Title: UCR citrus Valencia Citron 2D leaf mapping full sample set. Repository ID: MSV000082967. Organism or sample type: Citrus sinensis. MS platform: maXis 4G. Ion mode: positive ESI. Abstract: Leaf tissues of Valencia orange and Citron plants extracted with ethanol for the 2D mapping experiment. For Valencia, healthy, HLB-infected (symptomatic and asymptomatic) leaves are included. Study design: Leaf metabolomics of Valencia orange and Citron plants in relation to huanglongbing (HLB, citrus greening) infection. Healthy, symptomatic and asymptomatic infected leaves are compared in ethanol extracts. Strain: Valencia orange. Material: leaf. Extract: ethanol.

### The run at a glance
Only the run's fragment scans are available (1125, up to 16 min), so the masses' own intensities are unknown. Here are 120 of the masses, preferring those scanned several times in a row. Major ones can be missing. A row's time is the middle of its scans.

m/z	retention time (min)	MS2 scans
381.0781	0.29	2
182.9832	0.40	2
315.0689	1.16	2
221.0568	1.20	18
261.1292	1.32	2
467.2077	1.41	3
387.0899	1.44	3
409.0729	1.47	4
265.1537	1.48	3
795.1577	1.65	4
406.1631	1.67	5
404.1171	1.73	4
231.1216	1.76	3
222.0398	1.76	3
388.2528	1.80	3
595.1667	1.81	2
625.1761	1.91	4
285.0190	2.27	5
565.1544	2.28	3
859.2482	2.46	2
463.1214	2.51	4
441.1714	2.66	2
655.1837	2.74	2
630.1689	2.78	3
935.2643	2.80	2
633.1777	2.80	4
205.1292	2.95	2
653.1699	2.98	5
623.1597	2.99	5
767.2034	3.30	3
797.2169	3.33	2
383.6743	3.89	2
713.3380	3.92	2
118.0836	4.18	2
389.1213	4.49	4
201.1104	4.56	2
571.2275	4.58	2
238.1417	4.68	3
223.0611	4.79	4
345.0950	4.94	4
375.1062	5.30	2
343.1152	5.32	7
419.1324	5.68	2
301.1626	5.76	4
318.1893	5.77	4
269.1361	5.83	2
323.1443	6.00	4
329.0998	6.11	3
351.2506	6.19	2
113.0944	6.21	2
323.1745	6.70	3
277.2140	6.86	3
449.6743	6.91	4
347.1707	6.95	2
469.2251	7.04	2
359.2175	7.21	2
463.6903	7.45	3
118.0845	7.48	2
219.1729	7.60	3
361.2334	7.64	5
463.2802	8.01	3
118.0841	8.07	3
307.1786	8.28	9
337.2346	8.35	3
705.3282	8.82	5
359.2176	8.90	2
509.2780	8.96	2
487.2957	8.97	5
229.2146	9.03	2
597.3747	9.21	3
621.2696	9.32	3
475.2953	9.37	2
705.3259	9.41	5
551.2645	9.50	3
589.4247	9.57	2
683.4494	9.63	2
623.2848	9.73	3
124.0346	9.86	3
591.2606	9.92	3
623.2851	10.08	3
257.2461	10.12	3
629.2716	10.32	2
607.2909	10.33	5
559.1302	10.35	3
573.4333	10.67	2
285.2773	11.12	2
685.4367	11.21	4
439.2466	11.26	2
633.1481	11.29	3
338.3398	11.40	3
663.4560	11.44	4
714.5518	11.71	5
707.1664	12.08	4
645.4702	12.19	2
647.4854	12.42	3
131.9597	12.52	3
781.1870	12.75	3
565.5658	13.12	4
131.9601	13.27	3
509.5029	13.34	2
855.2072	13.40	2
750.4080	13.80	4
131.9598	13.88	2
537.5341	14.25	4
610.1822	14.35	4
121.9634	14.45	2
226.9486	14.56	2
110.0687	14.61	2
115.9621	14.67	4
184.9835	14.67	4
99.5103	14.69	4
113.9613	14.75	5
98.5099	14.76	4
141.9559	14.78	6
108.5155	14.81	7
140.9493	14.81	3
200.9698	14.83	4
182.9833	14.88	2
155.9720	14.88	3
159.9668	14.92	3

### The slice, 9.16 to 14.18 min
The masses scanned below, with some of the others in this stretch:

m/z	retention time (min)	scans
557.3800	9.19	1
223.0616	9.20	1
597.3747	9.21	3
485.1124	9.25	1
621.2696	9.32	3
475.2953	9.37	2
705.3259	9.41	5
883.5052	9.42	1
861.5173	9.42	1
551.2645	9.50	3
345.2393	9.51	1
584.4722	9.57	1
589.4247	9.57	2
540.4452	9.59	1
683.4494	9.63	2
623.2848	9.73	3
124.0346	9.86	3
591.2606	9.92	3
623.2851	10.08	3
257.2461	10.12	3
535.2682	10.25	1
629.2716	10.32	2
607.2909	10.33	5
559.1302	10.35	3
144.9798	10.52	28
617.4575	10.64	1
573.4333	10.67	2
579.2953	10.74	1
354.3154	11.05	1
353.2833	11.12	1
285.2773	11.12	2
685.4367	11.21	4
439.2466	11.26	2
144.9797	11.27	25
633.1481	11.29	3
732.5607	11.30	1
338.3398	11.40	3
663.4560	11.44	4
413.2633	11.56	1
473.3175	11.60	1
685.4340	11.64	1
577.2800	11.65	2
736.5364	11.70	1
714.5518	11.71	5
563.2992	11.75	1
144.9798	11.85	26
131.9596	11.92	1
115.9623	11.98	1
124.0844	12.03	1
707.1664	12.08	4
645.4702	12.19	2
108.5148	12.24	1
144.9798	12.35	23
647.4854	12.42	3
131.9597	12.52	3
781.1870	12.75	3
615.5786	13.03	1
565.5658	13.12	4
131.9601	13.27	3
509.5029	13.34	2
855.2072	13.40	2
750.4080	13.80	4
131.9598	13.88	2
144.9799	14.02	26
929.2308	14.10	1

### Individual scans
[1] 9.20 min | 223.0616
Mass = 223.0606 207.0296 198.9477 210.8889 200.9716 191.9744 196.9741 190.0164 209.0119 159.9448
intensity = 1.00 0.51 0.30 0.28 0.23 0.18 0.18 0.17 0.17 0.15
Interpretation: Likely siloxane background ion. A better scan would help confirm this. (p = 0.93)

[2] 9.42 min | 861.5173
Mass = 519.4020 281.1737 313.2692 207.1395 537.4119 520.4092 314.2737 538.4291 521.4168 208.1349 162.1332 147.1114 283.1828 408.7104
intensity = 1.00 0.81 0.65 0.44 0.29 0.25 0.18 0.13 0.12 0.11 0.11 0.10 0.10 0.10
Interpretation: Mass differences fit C12H20O10 to 537.4119.

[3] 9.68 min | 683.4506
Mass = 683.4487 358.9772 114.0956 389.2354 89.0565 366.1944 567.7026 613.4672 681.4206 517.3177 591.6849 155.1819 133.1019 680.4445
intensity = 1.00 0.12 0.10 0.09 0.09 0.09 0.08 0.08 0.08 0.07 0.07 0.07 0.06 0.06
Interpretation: Ion formula probably C39H64NaO8+. A better scan would help confirm this.

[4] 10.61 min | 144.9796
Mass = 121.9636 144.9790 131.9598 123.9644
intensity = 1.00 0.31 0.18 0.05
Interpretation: Likely inorganic or metal-containing ion. A better scan would help confirm this. (p = 0.59)

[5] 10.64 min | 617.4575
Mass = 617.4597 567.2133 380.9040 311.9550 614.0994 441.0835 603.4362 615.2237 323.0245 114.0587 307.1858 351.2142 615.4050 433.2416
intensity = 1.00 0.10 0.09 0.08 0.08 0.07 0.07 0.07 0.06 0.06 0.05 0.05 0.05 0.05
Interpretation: Ion formula probably C32H66NaO9+. This ion alone may not settle the call.

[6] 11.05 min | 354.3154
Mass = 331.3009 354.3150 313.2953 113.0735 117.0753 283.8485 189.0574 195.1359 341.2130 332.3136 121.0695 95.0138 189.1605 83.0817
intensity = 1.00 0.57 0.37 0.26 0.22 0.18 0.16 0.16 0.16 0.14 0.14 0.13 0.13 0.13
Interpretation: No annotation.

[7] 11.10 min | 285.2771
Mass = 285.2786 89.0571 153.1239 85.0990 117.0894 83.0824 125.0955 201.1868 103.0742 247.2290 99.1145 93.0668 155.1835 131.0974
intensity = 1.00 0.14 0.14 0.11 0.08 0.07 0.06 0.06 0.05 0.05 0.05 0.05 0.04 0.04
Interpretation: Ion formula probably C18H37O2+.

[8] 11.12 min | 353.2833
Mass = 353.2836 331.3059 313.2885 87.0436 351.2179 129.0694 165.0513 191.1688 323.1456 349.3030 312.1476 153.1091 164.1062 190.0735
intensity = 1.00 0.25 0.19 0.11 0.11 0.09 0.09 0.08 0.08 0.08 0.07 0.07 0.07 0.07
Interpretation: No confident match or formula.

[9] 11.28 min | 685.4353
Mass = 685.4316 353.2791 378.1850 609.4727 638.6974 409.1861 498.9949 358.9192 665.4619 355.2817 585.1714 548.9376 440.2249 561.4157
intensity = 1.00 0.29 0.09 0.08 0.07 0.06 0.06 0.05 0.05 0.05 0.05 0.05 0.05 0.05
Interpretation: Composition C42H63NaO4P+; not identified further. This ion alone may not settle the call.

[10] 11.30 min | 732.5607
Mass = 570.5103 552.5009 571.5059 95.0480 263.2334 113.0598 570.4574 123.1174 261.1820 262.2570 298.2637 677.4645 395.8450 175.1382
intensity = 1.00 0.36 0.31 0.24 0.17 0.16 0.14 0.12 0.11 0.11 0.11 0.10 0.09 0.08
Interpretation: Likely the lipid HexCer 34:1;O4 (C40H77NO10, [M+H]+). (p = 0.74).
Peaks: 95.0480 C6H7O+; 113.0598 C6H9O2+; 123.1174 C9H15+; 261.1820 C17H25O2+; 552.5009 C34H66NO4+ (loss of C6H12O6); 570.5103 C34H68NO5+ (loss of C6H10O5); 571.5059 C38H67O3+

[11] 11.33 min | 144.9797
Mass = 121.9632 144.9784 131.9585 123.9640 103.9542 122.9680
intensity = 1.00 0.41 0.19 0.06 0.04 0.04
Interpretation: Likely inorganic or metal-containing ion. A better scan would help confirm this. (p = 0.77)

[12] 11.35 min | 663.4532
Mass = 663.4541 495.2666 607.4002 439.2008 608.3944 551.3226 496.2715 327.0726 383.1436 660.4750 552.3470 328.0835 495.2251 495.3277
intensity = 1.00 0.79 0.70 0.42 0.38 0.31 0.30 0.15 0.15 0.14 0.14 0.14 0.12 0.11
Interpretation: [M+H]+ of C42H63O4P; a weak lead is Tris(2,4-di-tert-butylphenyl)phosphate, CC(C)(C)c1ccc(OP(=O)(Oc2ccc(C(C)(C)C)cc2C(C)(C)C)Oc2ccc(C(C)(C)C)cc2C(C)(C)C)c(C(C)(C)C)c1 or something close to it. (p = 0.56). Likely class: Organic phosphoric acids and derivatives.
Ranked candidates for C42H63O4P [M+H]+: 0.45 Tris(2,4-di-tert-butylphenyl)phosphate, CC(C)(C)c1ccc(OP(=O)(Oc2ccc(C(C)(C)C)cc2C(C)(C)C)Oc2ccc(C(C)(C)C)cc2C(C)(C)C)c(C(C)(C)C)c1; 0.03 tris(2,5-ditert-butylphenyl) phosphate, CC(C)(C)c1ccc(C(C)(C)C)c(OP(=O)(Oc2cc(C(C)(C)C)ccc2C(C)(C)C)Oc2cc(C(C)(C)C)ccc2C(C)(C)C)c1; 0.52 something else
Peaks: 439.2008 C26H32O4P+; 495.2666 C30H40O4P+ (loss of C12H24); 551.3226 C34H48O4P+ (loss of C8H16)

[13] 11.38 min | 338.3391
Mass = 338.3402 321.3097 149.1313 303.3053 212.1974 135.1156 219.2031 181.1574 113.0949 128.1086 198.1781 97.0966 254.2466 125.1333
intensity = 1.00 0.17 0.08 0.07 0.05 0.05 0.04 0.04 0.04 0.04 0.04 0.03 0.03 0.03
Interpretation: Ion formula probably C22H44NO+.

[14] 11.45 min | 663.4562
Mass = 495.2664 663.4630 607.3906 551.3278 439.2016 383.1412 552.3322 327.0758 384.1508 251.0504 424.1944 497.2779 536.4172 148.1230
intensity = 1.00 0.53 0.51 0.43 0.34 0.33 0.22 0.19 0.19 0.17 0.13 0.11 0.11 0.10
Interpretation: Formula C42H63O4P, ion [M+H]+. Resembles Tris(2,4-di-tert-butylphenyl)phosphate (C(C)(C)(C)c1ccc(OP(=O)(Oc2ccc(C(C)(C)C)cc2C(C)(C)C)Oc2ccc(C(C)(C)C)cc2C(C)(C)C)c(C(C)(C)C)c1) but not peak for peak; possibly an isomer. Compound class: Organic acids and derivatives / Organic phosphoric acids and derivatives.
Peaks: 327.0758 C18H16O4P+; 383.1412 C22H24O4P+; 439.2016 C26H32O4P+; 495.2664 C30H40O4P+ (loss of C12H24); 497.2779 C30H42O4P+ (loss of C12H22); 551.3278 C34H48O4P+ (loss of C8H16); 607.3906 C38H56O4P+ (loss of C4H8)

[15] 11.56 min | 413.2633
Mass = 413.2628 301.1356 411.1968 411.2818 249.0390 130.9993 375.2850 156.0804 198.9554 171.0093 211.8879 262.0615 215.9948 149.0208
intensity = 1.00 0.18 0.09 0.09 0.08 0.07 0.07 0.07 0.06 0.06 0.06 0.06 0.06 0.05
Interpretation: Composition C24H38NaO4+; not identified further. A better scan would help confirm this.

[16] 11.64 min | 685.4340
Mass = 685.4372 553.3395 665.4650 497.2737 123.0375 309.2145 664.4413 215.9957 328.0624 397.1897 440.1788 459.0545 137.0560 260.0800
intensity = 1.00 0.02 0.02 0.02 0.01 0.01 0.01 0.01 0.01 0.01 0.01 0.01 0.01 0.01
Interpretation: Composition C42H63NaO4P+; not identified further. This ion alone may not settle the call.

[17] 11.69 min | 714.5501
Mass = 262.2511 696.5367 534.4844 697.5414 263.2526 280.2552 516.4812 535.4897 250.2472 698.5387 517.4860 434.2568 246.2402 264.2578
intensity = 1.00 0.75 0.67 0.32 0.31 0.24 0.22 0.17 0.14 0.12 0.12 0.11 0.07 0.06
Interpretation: A weak lead: HexCer 34:2;O3, C40H75NO9, [M+H]+. (p = 0.58).
Peaks: 246.2402 C14H32NO2+; 262.2511 C18H32N+; 534.4844 C34H64NO3+ (loss of C6H12O6); 696.5367 C40H74NO8+ (loss of H2O)

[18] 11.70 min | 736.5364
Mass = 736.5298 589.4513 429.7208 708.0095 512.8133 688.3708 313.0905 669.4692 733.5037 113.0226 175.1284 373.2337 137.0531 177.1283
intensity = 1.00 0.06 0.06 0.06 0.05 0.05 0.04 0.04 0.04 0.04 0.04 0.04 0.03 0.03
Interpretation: Appears at about the same time as scan 17, and the two masses fit one molecule, C40H75NO9, as [M+H]+ there and [M+Na]+ here. So this ion is probably C40H75NNaO9+.

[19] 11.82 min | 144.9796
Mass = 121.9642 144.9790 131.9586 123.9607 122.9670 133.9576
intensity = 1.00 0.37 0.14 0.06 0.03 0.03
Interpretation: Likely inorganic or metal-containing ion. A better scan would help confirm this. (p = 0.77)

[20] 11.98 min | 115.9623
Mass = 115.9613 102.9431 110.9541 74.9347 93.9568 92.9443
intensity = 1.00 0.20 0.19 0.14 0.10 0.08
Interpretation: Likely inorganic or metal-containing ion. A better scan would help confirm this. (p = 0.68)

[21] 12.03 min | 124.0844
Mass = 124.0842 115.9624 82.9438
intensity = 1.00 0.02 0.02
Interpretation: Ion formula probably C4H11N3Na+. A better scan would help confirm this.

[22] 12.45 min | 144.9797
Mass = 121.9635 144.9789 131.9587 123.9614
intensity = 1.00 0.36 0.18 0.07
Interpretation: Likely inorganic or metal-containing ion. A better scan would help confirm this. (p = 0.64)

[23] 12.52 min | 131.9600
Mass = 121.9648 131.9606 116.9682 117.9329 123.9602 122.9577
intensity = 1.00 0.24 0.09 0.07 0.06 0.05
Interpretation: Likely inorganic or metal-containing ion. (p = 0.80)

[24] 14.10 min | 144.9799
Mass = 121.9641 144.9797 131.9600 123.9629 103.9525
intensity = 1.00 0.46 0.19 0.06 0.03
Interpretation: Likely inorganic or metal-containing ion. A better scan would help confirm this. (p = 0.62)

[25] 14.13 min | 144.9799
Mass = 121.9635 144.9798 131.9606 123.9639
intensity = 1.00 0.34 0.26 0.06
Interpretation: Likely inorganic or metal-containing ion. A better scan would help confirm this. (p = 0.61)

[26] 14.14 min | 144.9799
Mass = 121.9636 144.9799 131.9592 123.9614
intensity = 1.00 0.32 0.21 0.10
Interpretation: Likely inorganic or metal-containing ion. A better scan would help confirm this. (p = 0.64)

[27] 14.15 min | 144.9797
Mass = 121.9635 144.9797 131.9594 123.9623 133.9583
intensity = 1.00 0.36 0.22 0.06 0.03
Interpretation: Likely inorganic or metal-containing ion. A better scan would help confirm this. (p = 0.67)

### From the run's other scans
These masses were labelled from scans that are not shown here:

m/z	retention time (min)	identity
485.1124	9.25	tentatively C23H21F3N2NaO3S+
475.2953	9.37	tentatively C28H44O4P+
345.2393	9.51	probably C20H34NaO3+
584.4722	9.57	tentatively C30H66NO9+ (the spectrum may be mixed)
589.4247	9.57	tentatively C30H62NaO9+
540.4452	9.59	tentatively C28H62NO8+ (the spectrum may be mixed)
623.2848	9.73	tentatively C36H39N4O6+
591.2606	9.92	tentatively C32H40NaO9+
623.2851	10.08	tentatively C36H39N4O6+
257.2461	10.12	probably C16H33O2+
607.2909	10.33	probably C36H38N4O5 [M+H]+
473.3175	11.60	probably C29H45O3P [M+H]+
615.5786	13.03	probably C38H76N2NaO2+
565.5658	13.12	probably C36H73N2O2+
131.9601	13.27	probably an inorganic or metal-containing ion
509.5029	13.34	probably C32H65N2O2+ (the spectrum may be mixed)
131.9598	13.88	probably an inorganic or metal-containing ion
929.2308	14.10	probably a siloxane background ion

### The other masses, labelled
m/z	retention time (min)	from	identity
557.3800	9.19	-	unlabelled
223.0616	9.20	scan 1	probably a siloxane background ion
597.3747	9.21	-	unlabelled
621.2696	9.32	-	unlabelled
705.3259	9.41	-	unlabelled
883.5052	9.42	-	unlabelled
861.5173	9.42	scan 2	unlabelled
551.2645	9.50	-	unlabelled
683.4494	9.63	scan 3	tentatively C39H64NaO8+
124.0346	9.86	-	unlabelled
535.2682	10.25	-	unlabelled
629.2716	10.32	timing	probably [M+Na]+ of the molecule that gives 607.2909 (C36H38N4O5)
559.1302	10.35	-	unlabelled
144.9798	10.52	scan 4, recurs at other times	probably an inorganic or metal-containing ion (perhaps background, or a peak's tail)
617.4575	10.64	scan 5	tentatively C32H66NaO9+
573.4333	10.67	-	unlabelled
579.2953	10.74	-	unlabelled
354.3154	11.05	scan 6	unlabelled
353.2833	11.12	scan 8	unlabelled
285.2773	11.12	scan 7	tentatively C18H37O2+
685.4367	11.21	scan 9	probably C42H63NaO4P+
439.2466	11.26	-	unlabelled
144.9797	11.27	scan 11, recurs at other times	probably an inorganic or metal-containing ion (perhaps background, or a peak's tail)
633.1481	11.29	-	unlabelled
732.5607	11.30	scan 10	likely HexCer 34:1;O4, C40H77NO10 [M+H]+
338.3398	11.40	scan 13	tentatively C22H44NO+
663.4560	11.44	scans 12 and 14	tentatively Tris(2,4-di-tert-butylphenyl)phosphate or an isomer, C42H63O4P [M+H]+, usually a lab contaminant
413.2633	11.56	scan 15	probably C24H38NaO4+
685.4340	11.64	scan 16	probably C42H63NaO4P+
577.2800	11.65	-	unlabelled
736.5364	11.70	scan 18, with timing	probably [M+Na]+ of the molecule that gives 714.5518 (tentatively HexCer 34:2;O3)
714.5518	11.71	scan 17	tentatively HexCer 34:2;O3, C40H75NO9 [M+H]+
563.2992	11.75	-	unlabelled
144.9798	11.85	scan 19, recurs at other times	probably an inorganic or metal-containing ion (perhaps background, or a peak's tail)
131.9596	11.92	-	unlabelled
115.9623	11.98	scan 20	probably an inorganic or metal-containing ion
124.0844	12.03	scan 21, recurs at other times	tentatively C4H11N3Na+ (perhaps background, or a peak's tail)
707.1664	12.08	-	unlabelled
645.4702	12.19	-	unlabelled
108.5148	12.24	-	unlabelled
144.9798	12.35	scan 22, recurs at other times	probably an inorganic or metal-containing ion (perhaps background, or a peak's tail)
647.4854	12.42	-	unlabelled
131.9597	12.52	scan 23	probably an inorganic or metal-containing ion
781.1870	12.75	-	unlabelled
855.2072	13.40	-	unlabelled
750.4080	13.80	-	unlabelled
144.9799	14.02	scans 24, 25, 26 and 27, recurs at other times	probably an inorganic or metal-containing ion (perhaps background, or a peak's tail)

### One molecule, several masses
- At 10.33 min, 2 masses probably come from one molecule, C36H38N4O5: 607.2909 [M+H]+ and 629.2716 [M+Na]+.
- At 11.71 min, 2 masses probably come from one molecule, tentatively HexCer 34:2;O3 (C40H75NO9): 714.5518 [M+H]+ and 736.5364 [M+Na]+.